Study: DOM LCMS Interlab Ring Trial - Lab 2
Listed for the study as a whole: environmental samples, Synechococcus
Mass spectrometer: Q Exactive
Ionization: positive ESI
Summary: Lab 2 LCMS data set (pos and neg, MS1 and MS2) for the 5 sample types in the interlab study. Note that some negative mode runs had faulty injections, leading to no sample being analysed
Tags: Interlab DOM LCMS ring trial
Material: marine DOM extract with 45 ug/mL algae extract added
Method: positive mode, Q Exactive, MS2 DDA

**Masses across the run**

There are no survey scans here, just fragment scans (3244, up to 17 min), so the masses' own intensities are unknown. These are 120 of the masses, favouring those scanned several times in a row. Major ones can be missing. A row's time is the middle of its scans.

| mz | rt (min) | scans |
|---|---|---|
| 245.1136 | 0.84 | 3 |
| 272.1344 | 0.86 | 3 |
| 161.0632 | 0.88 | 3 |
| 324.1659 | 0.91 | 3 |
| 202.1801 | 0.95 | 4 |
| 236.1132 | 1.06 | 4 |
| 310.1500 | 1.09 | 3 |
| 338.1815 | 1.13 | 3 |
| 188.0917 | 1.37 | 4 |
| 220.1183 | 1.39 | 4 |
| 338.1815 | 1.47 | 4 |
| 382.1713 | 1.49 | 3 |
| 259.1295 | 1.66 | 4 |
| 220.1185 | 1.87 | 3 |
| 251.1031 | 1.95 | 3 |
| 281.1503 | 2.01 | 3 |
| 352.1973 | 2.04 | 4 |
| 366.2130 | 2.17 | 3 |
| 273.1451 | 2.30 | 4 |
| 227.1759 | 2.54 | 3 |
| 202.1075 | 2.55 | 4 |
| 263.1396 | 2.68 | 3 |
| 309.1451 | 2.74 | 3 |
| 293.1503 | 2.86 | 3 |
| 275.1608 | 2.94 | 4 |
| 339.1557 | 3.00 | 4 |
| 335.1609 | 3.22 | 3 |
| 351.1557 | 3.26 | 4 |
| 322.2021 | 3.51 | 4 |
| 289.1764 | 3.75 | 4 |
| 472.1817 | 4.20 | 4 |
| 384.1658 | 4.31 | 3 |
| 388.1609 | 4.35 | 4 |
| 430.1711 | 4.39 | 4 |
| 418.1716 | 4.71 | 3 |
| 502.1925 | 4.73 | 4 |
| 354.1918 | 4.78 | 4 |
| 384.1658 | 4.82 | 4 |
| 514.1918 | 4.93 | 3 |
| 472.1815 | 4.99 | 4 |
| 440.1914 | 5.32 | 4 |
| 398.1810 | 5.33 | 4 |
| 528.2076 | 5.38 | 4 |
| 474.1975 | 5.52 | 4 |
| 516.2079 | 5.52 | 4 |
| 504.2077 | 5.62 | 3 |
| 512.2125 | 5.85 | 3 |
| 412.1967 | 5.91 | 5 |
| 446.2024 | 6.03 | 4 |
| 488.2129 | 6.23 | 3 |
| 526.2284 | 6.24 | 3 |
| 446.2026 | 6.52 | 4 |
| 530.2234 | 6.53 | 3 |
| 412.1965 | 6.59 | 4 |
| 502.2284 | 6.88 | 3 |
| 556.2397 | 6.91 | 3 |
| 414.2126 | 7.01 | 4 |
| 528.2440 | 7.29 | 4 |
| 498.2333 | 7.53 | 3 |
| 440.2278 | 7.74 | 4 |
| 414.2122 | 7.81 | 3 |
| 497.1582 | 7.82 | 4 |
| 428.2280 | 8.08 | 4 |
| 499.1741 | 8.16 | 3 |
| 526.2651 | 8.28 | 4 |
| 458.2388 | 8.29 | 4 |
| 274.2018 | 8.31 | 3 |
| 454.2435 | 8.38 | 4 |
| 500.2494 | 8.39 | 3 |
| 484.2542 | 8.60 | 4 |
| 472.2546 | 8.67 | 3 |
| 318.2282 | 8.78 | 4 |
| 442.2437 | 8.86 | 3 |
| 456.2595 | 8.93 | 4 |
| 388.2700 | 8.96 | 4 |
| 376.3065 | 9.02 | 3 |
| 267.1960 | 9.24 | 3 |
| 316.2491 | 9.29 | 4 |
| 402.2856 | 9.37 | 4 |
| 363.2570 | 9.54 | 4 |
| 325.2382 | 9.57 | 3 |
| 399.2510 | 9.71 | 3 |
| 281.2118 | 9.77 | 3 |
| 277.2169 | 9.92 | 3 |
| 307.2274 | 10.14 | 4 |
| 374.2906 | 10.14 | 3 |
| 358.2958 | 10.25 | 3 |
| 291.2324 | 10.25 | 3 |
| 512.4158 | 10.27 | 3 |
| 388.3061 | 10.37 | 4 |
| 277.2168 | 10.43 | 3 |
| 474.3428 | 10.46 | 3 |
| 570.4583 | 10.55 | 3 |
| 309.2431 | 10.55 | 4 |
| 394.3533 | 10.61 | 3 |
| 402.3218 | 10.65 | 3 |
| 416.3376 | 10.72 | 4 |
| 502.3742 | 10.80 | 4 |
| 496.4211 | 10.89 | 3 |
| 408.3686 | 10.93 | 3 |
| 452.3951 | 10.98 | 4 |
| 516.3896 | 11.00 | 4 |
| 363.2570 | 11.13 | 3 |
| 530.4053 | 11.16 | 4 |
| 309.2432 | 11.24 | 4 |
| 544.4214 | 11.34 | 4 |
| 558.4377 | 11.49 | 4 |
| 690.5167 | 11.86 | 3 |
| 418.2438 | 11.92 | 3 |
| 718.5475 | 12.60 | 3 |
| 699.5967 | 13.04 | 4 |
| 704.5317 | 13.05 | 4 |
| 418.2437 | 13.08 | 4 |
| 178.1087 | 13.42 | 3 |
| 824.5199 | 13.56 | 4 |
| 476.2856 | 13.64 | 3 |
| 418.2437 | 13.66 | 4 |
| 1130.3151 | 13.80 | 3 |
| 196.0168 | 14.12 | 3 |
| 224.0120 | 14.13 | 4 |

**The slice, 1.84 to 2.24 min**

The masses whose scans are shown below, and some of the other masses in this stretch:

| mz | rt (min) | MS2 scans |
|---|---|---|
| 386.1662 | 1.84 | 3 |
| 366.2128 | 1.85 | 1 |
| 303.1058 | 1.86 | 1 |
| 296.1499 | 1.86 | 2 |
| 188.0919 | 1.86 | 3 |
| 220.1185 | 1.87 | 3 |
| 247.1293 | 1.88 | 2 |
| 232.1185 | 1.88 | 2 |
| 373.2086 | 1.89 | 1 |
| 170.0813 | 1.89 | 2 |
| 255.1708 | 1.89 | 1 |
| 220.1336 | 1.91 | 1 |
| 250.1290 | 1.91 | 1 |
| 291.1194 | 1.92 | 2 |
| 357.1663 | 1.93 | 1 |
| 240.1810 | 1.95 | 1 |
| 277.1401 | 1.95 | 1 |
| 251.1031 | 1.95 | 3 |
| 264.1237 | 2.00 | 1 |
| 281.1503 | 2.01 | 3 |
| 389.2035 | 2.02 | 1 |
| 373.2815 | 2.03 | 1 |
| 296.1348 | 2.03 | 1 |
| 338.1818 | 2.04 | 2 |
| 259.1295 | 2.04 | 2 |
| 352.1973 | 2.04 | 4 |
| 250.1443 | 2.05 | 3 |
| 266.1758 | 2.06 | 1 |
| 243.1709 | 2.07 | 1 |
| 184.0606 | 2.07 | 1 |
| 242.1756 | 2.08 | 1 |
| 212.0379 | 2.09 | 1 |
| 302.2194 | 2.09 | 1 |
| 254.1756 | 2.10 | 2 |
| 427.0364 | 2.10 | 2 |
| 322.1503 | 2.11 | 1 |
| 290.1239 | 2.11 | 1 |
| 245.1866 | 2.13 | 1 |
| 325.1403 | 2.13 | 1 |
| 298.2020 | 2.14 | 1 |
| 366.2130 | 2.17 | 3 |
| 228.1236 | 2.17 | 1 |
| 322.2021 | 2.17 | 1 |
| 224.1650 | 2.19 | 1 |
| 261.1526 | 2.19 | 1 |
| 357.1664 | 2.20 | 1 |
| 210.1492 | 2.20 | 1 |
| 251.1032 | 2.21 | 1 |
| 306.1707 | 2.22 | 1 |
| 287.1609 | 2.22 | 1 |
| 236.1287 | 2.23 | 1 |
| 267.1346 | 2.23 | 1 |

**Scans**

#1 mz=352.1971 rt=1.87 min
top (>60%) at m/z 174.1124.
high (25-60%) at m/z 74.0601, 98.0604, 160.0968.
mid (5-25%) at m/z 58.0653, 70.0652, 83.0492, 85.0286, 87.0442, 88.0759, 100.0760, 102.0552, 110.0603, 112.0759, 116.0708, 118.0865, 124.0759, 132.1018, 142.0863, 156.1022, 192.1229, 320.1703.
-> Ion C15H30NO8+, likely [M+H]+ of C15H29NO8; structure open. Estimated probability 0.96. Class: Organooxygen compounds.
Assigned peaks: 320.1703 = C14H26NO7+ (CH4O lost); 192.1229 = C8H18NO4+; 174.1124 = C8H16NO3+; 160.0968 = C7H14NO3+; 156.1022 = C8H14NO2+; 142.0863 = C7H12NO2+; 132.1018 = C6H14NO2+; 124.0759 = C7H10NO+; 118.0865 = C5H12NO2+; 116.0708 = C5H10NO2+; 112.0759 = C6H10NO+; 110.0603 = C6H8NO+; 102.0552 = C4H8NO2+; 100.0760 = C5H10NO+; 98.0604 = C5H8NO+; 88.0759 = C4H10NO+; 87.0442 = C4H7O2+; 85.0286 = C4H5O2+; 83.0492 = C5H7O+; 74.0601 = C3H8NO+; 70.0652 = C4H8N+; 58.0653 = C3H8N+

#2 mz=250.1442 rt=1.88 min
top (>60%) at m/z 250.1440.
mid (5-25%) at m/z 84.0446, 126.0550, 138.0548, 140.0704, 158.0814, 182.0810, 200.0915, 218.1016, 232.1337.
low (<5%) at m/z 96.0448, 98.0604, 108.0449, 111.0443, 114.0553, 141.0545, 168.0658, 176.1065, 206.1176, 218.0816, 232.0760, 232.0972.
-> Ion formula C14H20NO3+; adduct and structure open. Estimated probability 1.00.
Assigned peaks: 250.1440 = C14H20NO3+ (precursor); 232.1337 = C14H18NO2+ (H2O lost); 206.1176 = C12H16NO2+ (C2H4O lost); 182.0810 = C9H12NO3+ (C5H8 lost); 176.1065 = C11H14NO+ (C3H6O2 lost); 168.0658 = C8H10NO3+ (C6H10 lost); 158.0814 = C7H12NO3+ (C7H8 lost); 141.0545 = C7H9O3+; 140.0704 = C7H10NO2+; 138.0548 = C7H8NO2+; 126.0550 = C6H8NO2+; 114.0553 = C5H8NO2+; 111.0443 = C6H7O2+; 108.0449 = C6H6NO+; 98.0604 = C5H8NO+; 96.0448 = C5H6NO+; 84.0446 = C4H6NO+

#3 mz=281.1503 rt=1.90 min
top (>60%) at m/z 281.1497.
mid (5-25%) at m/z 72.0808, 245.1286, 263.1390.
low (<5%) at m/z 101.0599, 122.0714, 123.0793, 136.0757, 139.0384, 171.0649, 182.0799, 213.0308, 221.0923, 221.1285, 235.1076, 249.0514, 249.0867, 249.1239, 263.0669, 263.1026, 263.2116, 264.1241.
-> Ion formula C14H21N2O4+; adduct and structure open. Estimated probability 0.95.
Assigned peaks: 281.1497 = C14H21N2O4+ (precursor); 264.1241 = C14H18NO4+ (NH3 lost); 263.1390 = C14H19N2O3+ (H2O lost); 249.1239 = C13H17N2O3+ (CH4O lost); 245.1286 = C14H17N2O2+ (2 H2O lost); 235.1076 = C12H15N2O3+ (C2H6O lost); 221.1285 = C12H17N2O2+ (C2H4O2 lost); 221.0923 = C11H13N2O3+ (C3H8O lost); 171.0649 = C8H11O4+; 139.0384 = C7H7O3+; 136.0757 = C8H10NO+; 101.0599 = C5H9O2+; 72.0808 = C4H10N+

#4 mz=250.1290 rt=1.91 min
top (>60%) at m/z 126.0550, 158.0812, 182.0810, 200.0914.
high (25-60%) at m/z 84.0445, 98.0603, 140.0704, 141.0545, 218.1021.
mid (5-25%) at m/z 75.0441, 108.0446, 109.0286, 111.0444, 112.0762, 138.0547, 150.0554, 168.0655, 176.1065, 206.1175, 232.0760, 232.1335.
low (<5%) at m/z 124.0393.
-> Ion C10H20NO6+, likely [M+H]+ of C10H19NO6; structure open. Estimated probability 1.00. Class: Organooxygen compounds.
Assigned peaks: 218.1021 = C9H16NO5+ (CH4O lost); 200.0914 = C9H14NO4+; 182.0810 = C9H12NO3+; 168.0655 = C8H10NO3+; 158.0812 = C7H12NO3+ (C3H8O3 lost); 150.0554 = C8H8NO2+; 141.0545 = C7H9O3+; 140.0704 = C7H10NO2+; 138.0547 = C7H8NO2+; 126.0550 = C6H8NO2+; 124.0393 = C6H6NO2+; 112.0762 = C6H10NO+; 111.0444 = C6H7O2+; 109.0286 = C6H5O2+; 108.0446 = C6H6NO+; 98.0603 = C5H8NO+; 84.0445 = C4H6NO+; 75.0441 = C3H7O2+

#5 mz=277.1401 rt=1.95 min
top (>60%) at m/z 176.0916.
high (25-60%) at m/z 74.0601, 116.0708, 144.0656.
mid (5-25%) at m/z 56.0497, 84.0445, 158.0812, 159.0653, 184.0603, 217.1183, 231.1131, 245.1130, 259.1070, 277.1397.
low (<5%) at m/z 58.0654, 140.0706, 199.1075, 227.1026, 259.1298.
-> Ion C11H21N2O6+, likely [M+H]+ of C11H20N2O6; structure open. Estimated probability 0.99. Class: Carboxylic acids and derivatives.
Assigned peaks: 277.1397 = C11H21N2O6+ (precursor); 259.1298 = C11H19N2O5+ (H2O lost); 245.1130 = C10H17N2O5+ (CH4O lost); 217.1183 = C9H17N2O4+ (C2H4O2 lost); 184.0603 = C8H10NO4+; 176.0916 = C7H14NO4+; 159.0653 = C7H11O4+; 158.0812 = C7H12NO3+; 144.0656 = C6H10NO3+; 116.0708 = C5H10NO2+; 84.0445 = C4H6NO+; 74.0601 = C3H8NO+; 56.0497 = C3H6N+
Candidates for C11H20N2O6 [M+H]+, with the chance of each: COC(=O)CCC(NC(=O)C(N)C(C)O)C(=O)OC (in silico), p=13%; not listed, p=87%

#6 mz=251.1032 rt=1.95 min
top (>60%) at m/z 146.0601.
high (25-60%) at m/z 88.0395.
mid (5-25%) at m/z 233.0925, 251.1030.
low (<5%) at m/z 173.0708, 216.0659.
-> Ion formula C12H15N2O4+; adduct and structure open. Estimated probability 1.00.
Assigned peaks: 251.1030 = C12H15N2O4+ (precursor); 233.0925 = C12H13N2O3+ (H2O lost); 146.0601 = C9H8NO+; 88.0395 = C3H6NO2+

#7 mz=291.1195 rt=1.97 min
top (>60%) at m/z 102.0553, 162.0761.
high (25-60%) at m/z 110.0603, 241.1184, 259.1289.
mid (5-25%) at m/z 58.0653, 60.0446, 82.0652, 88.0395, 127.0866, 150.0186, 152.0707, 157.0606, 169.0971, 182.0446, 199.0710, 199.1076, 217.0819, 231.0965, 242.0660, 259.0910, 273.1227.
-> Ion C11H19N2O7+, likely [M+H]+ of C11H18N2O7; structure open. Estimated probability 0.94.
Assigned peaks: 242.0660 = C10H12NO6+; 217.0819 = C8H13N2O5+ (C3H6O2 lost); 199.1076 = C9H15N2O3+ (C2H4O4 lost); 199.0710 = C8H11N2O4+ (C3H8O3 lost); 182.0446 = C8H8NO4+; 169.0971 = C8H13N2O2+; 162.0761 = C6H12NO4+; 157.0606 = C6H9N2O3+; 152.0707 = C8H10NO2+; 150.0186 = C7H4NO3+; 127.0866 = C6H11N2O+; 110.0603 = C6H8NO+; 102.0553 = C4H8NO2+; 88.0395 = C3H6NO2+; 82.0652 = C5H8N+; 60.0446 = C2H6NO+; 58.0653 = C3H8N+

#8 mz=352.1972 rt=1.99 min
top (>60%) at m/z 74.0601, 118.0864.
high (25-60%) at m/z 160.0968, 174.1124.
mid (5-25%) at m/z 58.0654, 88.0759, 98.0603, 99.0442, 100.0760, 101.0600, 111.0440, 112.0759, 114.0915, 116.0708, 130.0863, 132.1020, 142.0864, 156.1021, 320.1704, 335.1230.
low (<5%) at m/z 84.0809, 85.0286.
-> Ion C15H30NO8+, likely [M+H]+ of C15H29NO8; structure open. Estimated probability 0.97.
Assigned peaks: 320.1704 = C14H26NO7+ (CH4O lost); 174.1124 = C8H16NO3+; 160.0968 = C7H14NO3+; 156.1021 = C8H14NO2+; 142.0864 = C7H12NO2+; 132.1020 = C6H14NO2+; 130.0863 = C6H12NO2+; 118.0864 = C5H12NO2+; 116.0708 = C5H10NO2+; 114.0915 = C6H12NO+; 112.0759 = C6H10NO+; 111.0440 = C6H7O2+; 101.0600 = C5H9O2+; 100.0760 = C5H10NO+; 99.0442 = C5H7O2+; 98.0603 = C5H8NO+; 88.0759 = C4H10NO+; 85.0286 = C4H5O2+; 84.0809 = C5H10N+; 74.0601 = C3H8NO+; 58.0654 = C3H8N+

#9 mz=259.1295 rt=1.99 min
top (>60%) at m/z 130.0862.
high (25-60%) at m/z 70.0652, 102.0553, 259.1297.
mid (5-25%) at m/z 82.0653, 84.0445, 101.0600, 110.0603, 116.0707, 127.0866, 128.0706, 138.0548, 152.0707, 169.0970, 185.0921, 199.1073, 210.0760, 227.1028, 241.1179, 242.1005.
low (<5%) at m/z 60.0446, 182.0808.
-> Ion formula C11H19N2O5+; adduct and structure open. Estimated probability 1.00. Class: Carboxylic acids and derivatives.
Assigned peaks: 259.1297 = C11H19N2O5+ (precursor); 241.1179 = C11H17N2O4+ (H2O lost); 227.1028 = C10H15N2O4+ (CH4O lost); 210.0760 = C10H12NO4+; 199.1073 = C9H15N2O3+ (C2H4O2 lost); 185.0921 = C8H13N2O3+ (C3H6O2 lost); 182.0808 = C9H12NO3+ (C2H7NO2 lost); 169.0970 = C8H13N2O2+ (C3H6O3 lost); 152.0707 = C8H10NO2+; 138.0548 = C7H8NO2+; 130.0862 = C6H12NO2+; 128.0706 = C6H10NO2+; 127.0866 = C6H11N2O+; 116.0707 = C5H10NO2+; 110.0603 = C6H8NO+; 102.0553 = C4H8NO2+; 101.0600 = C5H9O2+; 84.0445 = C4H6NO+; 82.0653 = C5H8N+; 70.0652 = C4H8N+; 60.0446 = C2H6NO+

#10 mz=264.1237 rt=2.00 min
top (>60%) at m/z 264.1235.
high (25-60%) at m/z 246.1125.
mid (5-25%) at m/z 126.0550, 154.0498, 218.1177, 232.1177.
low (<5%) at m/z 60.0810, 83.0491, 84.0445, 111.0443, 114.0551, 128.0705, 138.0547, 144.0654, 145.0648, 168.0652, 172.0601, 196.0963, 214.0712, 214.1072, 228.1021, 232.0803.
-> Ion formula C14H18NO4+; adduct and structure open. Estimated probability 1.00.
Assigned peaks: 264.1235 = C14H18NO4+ (precursor); 246.1125 = C14H16NO3+ (H2O lost); 228.1021 = C14H14NO2+ (2 H2O lost); 218.1177 = C13H16NO2+ (CH2O2 lost); 214.1072 = C10H16NO4+ (C4H2 lost); 196.0963 = C10H14NO3+ (C4H4O lost); 172.0601 = C7H10NO4+ (C7H8 lost); 168.0652 = C8H10NO3+ (C6H8O lost); 154.0498 = C7H8NO3+; 145.0648 = C10H9O+; 144.0654 = C6H10NO3+; 138.0547 = C7H8NO2+; 128.0705 = C6H10NO2+; 126.0550 = C6H8NO2+; 114.0551 = C5H8NO2+; 111.0443 = C6H7O2+; 84.0445 = C4H6NO+; 83.0491 = C5H7O+; 60.0810 = C3H10N+

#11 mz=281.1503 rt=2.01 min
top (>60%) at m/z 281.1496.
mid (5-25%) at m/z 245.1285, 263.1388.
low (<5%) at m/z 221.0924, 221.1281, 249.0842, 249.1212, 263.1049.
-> Ion formula C14H21N2O4+; adduct and structure open. Estimated probability 0.99.
Assigned peaks: 281.1496 = C14H21N2O4+ (precursor); 263.1388 = C14H19N2O3+ (H2O lost); 245.1285 = C14H17N2O2+ (2 H2O lost); 221.1281 = C12H17N2O2+ (C2H4O2 lost)
Candidates for C14H20N2O4 [M+H]+, with the chance of each: NCCCC(NC(Cc1ccccc1)C(=O)O)C(=O)O, p=16%; 2,5-bis(propylamino)terephthalic acid, CCCNc1cc(C(=O)O)c(NCCC)cc1C(=O)O, p=9%; not listed, p=75%

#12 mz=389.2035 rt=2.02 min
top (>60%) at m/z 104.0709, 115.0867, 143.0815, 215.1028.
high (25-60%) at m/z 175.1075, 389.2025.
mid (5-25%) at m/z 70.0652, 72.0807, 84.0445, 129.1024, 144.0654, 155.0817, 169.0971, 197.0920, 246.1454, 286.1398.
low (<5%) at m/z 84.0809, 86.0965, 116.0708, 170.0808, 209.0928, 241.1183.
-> Ion C16H29N4O7+, likely [M+H]+ of C16H28N4O7; structure open. Estimated probability 0.90.
Assigned peaks: 389.2025 = C16H29N4O7+ (precursor); 286.1398 = C12H20N3O5+; 246.1454 = C10H20N3O4+; 241.1183 = C11H17N2O4+; 215.1028 = C9H15N2O4+; 197.0920 = C9H13N2O3+; 175.1075 = C7H15N2O3+; 169.0971 = C8H13N2O2+; 155.0817 = C7H11N2O2+; 144.0654 = C6H10NO3+; 143.0815 = C6H11N2O2+; 129.1024 = C6H13N2O+; 115.0867 = C5H11N2O+; 104.0709 = C4H10NO2+; 86.0965 = C5H12N+; 84.0445 = C4H6NO+; 72.0807 = C4H10N+; 70.0652 = C4H8N+

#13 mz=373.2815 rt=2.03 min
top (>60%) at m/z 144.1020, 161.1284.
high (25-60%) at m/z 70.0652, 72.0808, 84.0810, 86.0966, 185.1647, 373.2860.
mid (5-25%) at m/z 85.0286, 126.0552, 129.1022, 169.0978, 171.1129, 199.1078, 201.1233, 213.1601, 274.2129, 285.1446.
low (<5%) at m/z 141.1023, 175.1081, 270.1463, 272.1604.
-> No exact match. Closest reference: leucylvalyllysine, CC(C)CC(N)C(=O)NC(C(=O)NC(CCCCN)C(=O)O)C(C)C ([M+H]+ 359.2653), shifted by +14.0157 (+CH2). 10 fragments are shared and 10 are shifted. So [M+H]+ of C18H36N4O4. Suggests one more CH2 (methylated form or homolog). The scaffold is a hypothesis.
Assigned peaks: 274.2129 = C13H28N3O3+ (C5H9NO lost); 213.1601 = C11H21N2O2+; 201.1233 = C9H17N2O3+; 199.1078 = C9H15N2O3+; 185.1647 = C10H21N2O+; 169.0978 = C8H13N2O2+; 161.1284 = C7H17N2O2+; 144.1020 = C7H14NO2+; 141.1023 = C7H13N2O+; 129.1022 = C6H13N2O+; 86.0966 = C5H12N+; 84.0810 = C5H10N+; 72.0808 = C4H10N+; 70.0652 = C4H8N+

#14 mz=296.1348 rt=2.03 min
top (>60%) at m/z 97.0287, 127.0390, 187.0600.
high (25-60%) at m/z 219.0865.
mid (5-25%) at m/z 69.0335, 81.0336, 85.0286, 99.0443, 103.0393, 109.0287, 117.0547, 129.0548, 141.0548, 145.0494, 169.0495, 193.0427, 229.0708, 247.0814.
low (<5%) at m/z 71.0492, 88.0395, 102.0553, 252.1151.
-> Ion C11H22NO8+, likely [M+NH4]+ of C11H18O8; structure open. Estimated probability 0.98.
Assigned peaks: 247.0814 = C10H15O7+; 229.0708 = C10H13O6+; 219.0865 = C9H15O6+ (C2H7NO2 lost); 187.0600 = C8H11O5+; 169.0495 = C8H9O4+; 145.0494 = C6H9O4+; 141.0548 = C7H9O3+; 129.0548 = C6H9O3+; 127.0390 = C6H7O3+; 117.0547 = C5H9O3+; 109.0287 = C6H5O2+; 103.0393 = C4H7O3+; 99.0443 = C5H7O2+; 97.0287 = C5H5O2+; 85.0286 = C4H5O2+; 81.0336 = C5H5O+; 69.0335 = C4H5O+

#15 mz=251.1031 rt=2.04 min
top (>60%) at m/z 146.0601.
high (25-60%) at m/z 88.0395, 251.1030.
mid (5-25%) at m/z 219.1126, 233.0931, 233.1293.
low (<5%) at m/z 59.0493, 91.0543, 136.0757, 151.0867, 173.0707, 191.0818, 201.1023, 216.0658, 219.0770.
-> Ion C12H15N2O4+, likely [M+H]+ of C12H14N2O4; structure open. Estimated probability 0.78.
Assigned peaks: 251.1030 = C12H15N2O4+ (precursor); 233.0931 = C12H13N2O3+ (H2O lost); 219.0770 = C11H11N2O3+ (CH4O lost); 146.0601 = C9H8NO+; 88.0395 = C3H6NO2+
Candidates for C12H14N2O4 [M+H]+, with the chance of each: COC(=O)C(N)CC1(O)C(=O)Nc2ccccc21 (in silico), p=10%; not listed, p=90%

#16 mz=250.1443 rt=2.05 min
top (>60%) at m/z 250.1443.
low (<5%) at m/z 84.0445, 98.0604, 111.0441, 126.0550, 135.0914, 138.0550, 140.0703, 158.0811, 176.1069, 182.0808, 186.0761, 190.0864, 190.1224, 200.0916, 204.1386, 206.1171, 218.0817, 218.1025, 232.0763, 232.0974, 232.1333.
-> Ion formula C14H20NO3+; adduct and structure open. Estimated probability 0.97.
Assigned peaks: 250.1443 = C14H20NO3+ (precursor); 232.1333 = C14H18NO2+ (H2O lost); 206.1171 = C12H16NO2+ (C2H4O lost); 204.1386 = C13H18NO+ (CH2O2 lost); 190.1224 = C12H16NO+ (C2H4O2 lost); 190.0864 = C11H12NO2+ (C3H8O lost); 182.0808 = C9H12NO3+ (C5H8 lost); 176.1069 = C11H14NO+ (C3H6O2 lost); 158.0811 = C7H12NO3+ (C7H8 lost); 140.0703 = C7H10NO2+; 138.0550 = C7H8NO2+; 126.0550 = C6H8NO2+; 111.0441 = C6H7O2+; 98.0604 = C5H8NO+; 84.0445 = C4H6NO+

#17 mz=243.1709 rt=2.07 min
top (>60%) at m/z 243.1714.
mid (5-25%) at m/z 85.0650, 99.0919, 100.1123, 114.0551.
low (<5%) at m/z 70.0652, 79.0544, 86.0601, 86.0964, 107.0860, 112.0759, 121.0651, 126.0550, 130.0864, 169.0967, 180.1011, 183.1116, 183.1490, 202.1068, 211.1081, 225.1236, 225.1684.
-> Tentative composition C12H23N2O3+. Possibly formed in the source. Estimated probability 0.54.
Assigned peaks: 243.1714 = C12H23N2O3+ (precursor); 183.1490 = C10H19N2O+ (C2H4O2 lost); 180.1011 = C10H14NO2+; 169.0967 = C8H13N2O2+ (C4H10O lost); 130.0864 = C6H12NO2+; 126.0550 = C6H8NO2+; 121.0651 = C8H9O+; 114.0551 = C5H8NO2+; 112.0759 = C6H10NO+; 107.0860 = C8H11+; 100.1123 = C6H14N+; 99.0919 = C5H11N2+; 86.0964 = C5H12N+; 86.0601 = C4H8NO+; 85.0650 = C5H9O+; 79.0544 = C6H7+; 70.0652 = C4H8N+

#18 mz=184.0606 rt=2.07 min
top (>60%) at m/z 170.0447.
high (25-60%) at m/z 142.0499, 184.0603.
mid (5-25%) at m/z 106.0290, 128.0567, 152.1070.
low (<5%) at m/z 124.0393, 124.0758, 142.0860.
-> Ion C8H10NO4+, likely [M+H]+ of C8H9NO4; structure open. Estimated probability 0.99. Class: Pyridines and derivatives.
Assigned peaks: 184.0603 = C8H10NO4+ (precursor); 170.0447 = C7H8NO4+ (CH2 lost); 142.0499 = C6H8NO3+ (C2H2O lost); 106.0290 = C6H4NO+ (C2H6O3 lost)
Candidates for C8H9NO4 [M+H]+, with the chance of each: methyl 5-(dihydroxymethyl)pyridine-2-carboxylate, COC(=O)c1ccc(C(O)O)cn1, p=16%; not listed, p=84%

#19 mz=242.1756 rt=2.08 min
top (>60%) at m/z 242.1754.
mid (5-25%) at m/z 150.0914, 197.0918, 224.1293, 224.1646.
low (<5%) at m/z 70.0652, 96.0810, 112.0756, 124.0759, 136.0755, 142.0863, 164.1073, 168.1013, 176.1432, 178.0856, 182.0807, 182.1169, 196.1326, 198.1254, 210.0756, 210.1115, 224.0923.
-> Ion C13H24NO3+, likely [M+H]+ of C13H23NO3; structure open. Estimated probability 0.73.
Assigned peaks: 242.1754 = C13H24NO3+ (precursor); 224.1646 = C13H22NO2+ (H2O lost); 196.1326 = C11H18NO2+ (C2H6O lost); 182.1169 = C10H16NO2+ (C3H8O lost); 176.1432 = C12H18N+; 168.1013 = C9H14NO2+ (C4H10O lost); 164.1073 = C10H14NO+; 142.0863 = C7H12NO2+; 124.0759 = C7H10NO+; 112.0756 = C6H10NO+; 96.0810 = C6H10N+; 70.0652 = C4H8N+

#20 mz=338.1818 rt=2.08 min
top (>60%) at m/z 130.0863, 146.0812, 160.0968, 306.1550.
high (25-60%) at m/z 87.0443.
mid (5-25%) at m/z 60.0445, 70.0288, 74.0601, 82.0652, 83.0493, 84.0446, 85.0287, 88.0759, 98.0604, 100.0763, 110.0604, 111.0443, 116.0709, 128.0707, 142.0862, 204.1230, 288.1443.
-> Ion C14H28NO8+, likely [M+H]+ of C14H27NO8; structure open. Estimated probability 0.96. Class: Organooxygen compounds.
Assigned peaks: 306.1550 = C13H24NO7+ (CH4O lost); 288.1443 = C13H22NO6+; 204.1230 = C9H18NO4+; 160.0968 = C7H14NO3+; 146.0812 = C6H12NO3+; 142.0862 = C7H12NO2+; 130.0863 = C6H12NO2+; 128.0707 = C6H10NO2+; 116.0709 = C5H10NO2+; 111.0443 = C6H7O2+; 110.0604 = C6H8NO+; 100.0763 = C5H10NO+; 98.0604 = C5H8NO+; 88.0759 = C4H10NO+; 87.0443 = C4H7O2+; 85.0287 = C4H5O2+; 84.0446 = C4H6NO+; 83.0493 = C5H7O+; 82.0652 = C5H8N+; 74.0601 = C3H8NO+; 70.0288 = C3H4NO+; 60.0445 = C2H6NO+

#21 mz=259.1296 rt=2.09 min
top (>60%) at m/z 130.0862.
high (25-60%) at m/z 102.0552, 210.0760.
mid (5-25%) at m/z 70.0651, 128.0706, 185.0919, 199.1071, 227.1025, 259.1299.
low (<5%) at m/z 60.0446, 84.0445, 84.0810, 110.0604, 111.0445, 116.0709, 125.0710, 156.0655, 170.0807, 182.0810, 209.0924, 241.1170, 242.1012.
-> Ion C11H19N2O5+, likely [M+H]+ of C11H18N2O5; structure open. Estimated probability 0.95.
Assigned peaks: 259.1299 = C11H19N2O5+ (precursor); 227.1025 = C10H15N2O4+ (CH4O lost); 210.0760 = C10H12NO4+; 199.1071 = C9H15N2O3+ (C2H4O2 lost); 185.0919 = C8H13N2O3+ (C3H6O2 lost); 130.0862 = C6H12NO2+; 128.0706 = C6H10NO2+; 102.0552 = C4H8NO2+; 70.0651 = C4H8N+; 60.0446 = C2H6NO+

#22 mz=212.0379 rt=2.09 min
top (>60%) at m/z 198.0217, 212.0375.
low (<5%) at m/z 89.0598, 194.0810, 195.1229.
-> C9H10NO3S+ fits the precursor's mass; [M+H]+ of C9H9NO3S. Structure not assigned.
Assigned peaks: 212.0375 = C9H10NO3S+ (precursor); 198.0217 = C8H8NO3S+ (CH2 lost)

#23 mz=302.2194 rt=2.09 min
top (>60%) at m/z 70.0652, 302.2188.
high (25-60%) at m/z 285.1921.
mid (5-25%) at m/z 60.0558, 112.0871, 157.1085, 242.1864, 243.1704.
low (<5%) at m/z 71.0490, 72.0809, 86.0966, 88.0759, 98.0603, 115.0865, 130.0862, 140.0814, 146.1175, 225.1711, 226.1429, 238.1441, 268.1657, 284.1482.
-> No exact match. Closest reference: 2-(2-amino-5-carbamimidamidopentanamido)-3-methylpentanoic acid, CCC(C)C(NC(=O)C(N)CCCN=C(N)N)C(=O)O ([M+H]+ 288.2030), shifted by +14.0157 (+CH2). 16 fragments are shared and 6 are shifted. Ion C13H28N5O3+, neutral C13H27N5O3. The scaffold is a hypothesis.
Assigned peaks: 302.2188 = C13H28N5O3+ (precursor); 285.1921 = C13H25N4O3+ (NH3 lost); 243.1704 = C12H23N2O3+ (CH5N3 lost); 242.1864 = C12H24N3O2+ (CH4N2O lost); 225.1711 = C11H21N4O+ (C2H7NO2 lost); 157.1085 = C6H13N4O+; 140.0814 = C6H10N3O+; 130.0862 = C6H12NO2+; 115.0865 = C5H11N2O+; 112.0871 = C5H10N3+; 98.0603 = C5H8NO+; 88.0759 = C4H10NO+; 86.0966 = C5H12N+; 72.0809 = C4H10N+; 71.0490 = C4H7O+; 70.0652 = C4H8N+

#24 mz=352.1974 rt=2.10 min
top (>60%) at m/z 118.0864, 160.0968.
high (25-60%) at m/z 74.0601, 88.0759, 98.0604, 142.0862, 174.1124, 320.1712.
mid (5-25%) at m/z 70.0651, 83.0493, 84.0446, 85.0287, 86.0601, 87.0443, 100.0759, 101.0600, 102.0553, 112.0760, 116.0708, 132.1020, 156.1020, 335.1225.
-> Ion C15H30NO8+, likely [M+H]+ of C15H29NO8; structure open. Estimated probability 0.97. Class: Organooxygen compounds.
Assigned peaks: 320.1712 = C14H26NO7+ (CH4O lost); 174.1124 = C8H16NO3+; 160.0968 = C7H14NO3+; 156.1020 = C8H14NO2+; 142.0862 = C7H12NO2+; 132.1020 = C6H14NO2+; 118.0864 = C5H12NO2+; 116.0708 = C5H10NO2+; 112.0760 = C6H10NO+; 102.0553 = C4H8NO2+; 101.0600 = C5H9O2+; 100.0759 = C5H10NO+; 98.0604 = C5H8NO+; 88.0759 = C4H10NO+; 87.0443 = C4H7O2+; 86.0601 = C4H8NO+; 85.0287 = C4H5O2+; 84.0446 = C4H6NO+; 83.0493 = C5H7O+; 74.0601 = C3H8NO+; 70.0651 = C4H8N+

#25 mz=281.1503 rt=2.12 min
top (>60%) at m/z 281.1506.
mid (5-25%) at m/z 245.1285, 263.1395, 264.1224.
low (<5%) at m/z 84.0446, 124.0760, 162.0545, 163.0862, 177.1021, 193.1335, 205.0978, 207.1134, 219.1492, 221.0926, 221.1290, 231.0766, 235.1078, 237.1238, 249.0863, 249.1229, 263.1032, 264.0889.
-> Ion formula C14H21N2O4+; adduct and structure open. Estimated probability 0.91.
Assigned peaks: 281.1506 = C14H21N2O4+ (precursor); 264.1224 = C14H18NO4+ (NH3 lost); 263.1395 = C14H19N2O3+ (H2O lost); 249.1229 = C13H17N2O3+ (CH4O lost); 245.1285 = C14H17N2O2+ (2 H2O lost); 237.1238 = C12H17N2O3+ (C2H4O lost); 235.1078 = C12H15N2O3+ (C2H6O lost); 221.1290 = C12H17N2O2+ (C2H4O2 lost); 221.0926 = C11H13N2O3+ (C3H8O lost); 219.1492 = C13H19N2O+ (CH2O3 lost); 207.1134 = C11H15N2O2+ (C3H6O2 lost); 205.0978 = C11H13N2O2+ (C3H8O2 lost); 193.1335 = C11H17N2O+ (C3H4O3 lost); 177.1021 = C10H13N2O+; 163.0862 = C9H11N2O+; 162.0545 = C9H8NO2+; 124.0760 = C7H10NO+; 84.0446 = C4H6NO+

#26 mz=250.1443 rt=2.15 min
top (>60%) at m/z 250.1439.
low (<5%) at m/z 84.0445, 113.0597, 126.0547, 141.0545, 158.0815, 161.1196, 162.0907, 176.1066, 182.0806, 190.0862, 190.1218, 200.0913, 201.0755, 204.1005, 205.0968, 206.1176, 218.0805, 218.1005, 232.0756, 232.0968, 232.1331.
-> Ion formula C14H20NO3+; adduct and structure open. Estimated probability 0.98.
Assigned peaks: 250.1439 = C14H20NO3+ (precursor); 232.1331 = C14H18NO2+ (H2O lost); 206.1176 = C12H16NO2+ (C2H4O lost); 190.1218 = C12H16NO+ (C2H4O2 lost); 190.0862 = C11H12NO2+ (C3H8O lost); 182.0806 = C9H12NO3+ (C5H8 lost); 176.1066 = C11H14NO+ (C3H6O2 lost); 162.0907 = C10H12NO+ (C4H8O2 lost); 161.1196 = C11H15N+•; 158.0815 = C7H12NO3+ (C7H8 lost); 141.0545 = C7H9O3+; 126.0547 = C6H8NO2+; 113.0597 = C6H9O2+; 84.0445 = C4H6NO+

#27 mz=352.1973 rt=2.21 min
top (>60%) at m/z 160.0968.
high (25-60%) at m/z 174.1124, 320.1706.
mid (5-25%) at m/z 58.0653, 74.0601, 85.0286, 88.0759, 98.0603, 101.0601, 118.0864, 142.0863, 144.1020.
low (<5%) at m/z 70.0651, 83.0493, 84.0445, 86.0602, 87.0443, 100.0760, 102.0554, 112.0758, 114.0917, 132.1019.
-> Ion C15H30NO8+, likely [M+H]+ of C15H29NO8; structure open. Estimated probability 0.97.
Assigned peaks: 320.1706 = C14H26NO7+ (CH4O lost); 174.1124 = C8H16NO3+; 160.0968 = C7H14NO3+; 144.1020 = C7H14NO2+; 142.0863 = C7H12NO2+; 132.1019 = C6H14NO2+; 118.0864 = C5H12NO2+; 114.0917 = C6H12NO+; 101.0601 = C5H9O2+; 100.0760 = C5H10NO+; 98.0603 = C5H8NO+; 88.0759 = C4H10NO+; 87.0443 = C4H7O2+; 86.0602 = C4H8NO+; 85.0286 = C4H5O2+; 83.0493 = C5H7O+; 74.0601 = C3H8NO+; 58.0653 = C3H8N+

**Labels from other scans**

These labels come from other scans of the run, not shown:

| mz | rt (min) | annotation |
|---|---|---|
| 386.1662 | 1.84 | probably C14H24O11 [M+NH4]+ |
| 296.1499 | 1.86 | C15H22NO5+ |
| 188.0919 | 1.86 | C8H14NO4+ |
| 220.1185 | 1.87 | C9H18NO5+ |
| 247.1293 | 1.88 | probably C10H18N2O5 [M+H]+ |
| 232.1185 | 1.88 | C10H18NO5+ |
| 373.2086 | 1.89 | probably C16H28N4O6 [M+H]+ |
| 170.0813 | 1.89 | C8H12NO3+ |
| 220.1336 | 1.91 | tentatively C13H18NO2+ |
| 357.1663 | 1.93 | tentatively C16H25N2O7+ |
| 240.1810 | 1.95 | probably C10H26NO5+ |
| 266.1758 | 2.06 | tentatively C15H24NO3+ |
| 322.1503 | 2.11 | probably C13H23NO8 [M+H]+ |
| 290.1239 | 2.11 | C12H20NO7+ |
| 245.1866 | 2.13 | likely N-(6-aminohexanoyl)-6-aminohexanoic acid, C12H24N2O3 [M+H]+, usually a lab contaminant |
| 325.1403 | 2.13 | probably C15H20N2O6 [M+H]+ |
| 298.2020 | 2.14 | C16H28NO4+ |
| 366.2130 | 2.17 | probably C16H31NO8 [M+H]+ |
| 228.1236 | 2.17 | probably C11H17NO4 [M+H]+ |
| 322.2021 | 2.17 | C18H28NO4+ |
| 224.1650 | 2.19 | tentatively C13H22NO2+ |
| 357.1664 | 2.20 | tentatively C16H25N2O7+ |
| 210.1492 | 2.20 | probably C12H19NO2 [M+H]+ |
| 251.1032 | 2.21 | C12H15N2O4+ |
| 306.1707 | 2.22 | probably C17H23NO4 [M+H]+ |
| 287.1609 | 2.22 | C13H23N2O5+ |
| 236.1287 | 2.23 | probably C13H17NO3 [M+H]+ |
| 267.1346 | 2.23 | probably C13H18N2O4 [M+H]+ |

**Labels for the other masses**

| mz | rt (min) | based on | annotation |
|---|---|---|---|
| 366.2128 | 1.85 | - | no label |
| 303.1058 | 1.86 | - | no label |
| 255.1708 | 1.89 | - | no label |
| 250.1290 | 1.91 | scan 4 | probably C10H19NO6 [M+H]+ |
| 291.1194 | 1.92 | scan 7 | probably C11H18N2O7 [M+H]+ |
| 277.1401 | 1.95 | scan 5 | probably C11H20N2O6 [M+H]+ |
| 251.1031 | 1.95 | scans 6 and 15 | probably C12H14N2O4 [M+H]+ |
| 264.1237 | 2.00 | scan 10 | C14H18NO4+ |
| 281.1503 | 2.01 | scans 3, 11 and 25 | C14H21N2O4+ |
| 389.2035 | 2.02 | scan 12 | probably C16H28N4O7 [M+H]+ |
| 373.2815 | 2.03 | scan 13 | probably C18H36N4O4 [M+H]+ |
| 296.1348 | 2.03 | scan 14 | probably C11H18O8 [M+NH4]+ |
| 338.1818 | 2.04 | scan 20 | probably C14H27NO8 [M+H]+ |
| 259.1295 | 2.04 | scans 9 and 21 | probably C11H18N2O5 [M+H]+ |
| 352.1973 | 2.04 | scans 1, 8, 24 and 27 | probably C15H29NO8 [M+H]+ |
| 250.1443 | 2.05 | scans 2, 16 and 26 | C14H20NO3+ |
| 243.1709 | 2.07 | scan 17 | tentatively C12H23N2O3+ |
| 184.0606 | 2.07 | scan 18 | probably C8H9NO4 [M+H]+ |
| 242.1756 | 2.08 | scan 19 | probably C13H23NO3 [M+H]+ |
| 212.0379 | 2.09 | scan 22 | probably C9H9NO3S [M+H]+ |
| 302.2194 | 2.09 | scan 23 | probably C13H27N5O3 [M+H]+ |
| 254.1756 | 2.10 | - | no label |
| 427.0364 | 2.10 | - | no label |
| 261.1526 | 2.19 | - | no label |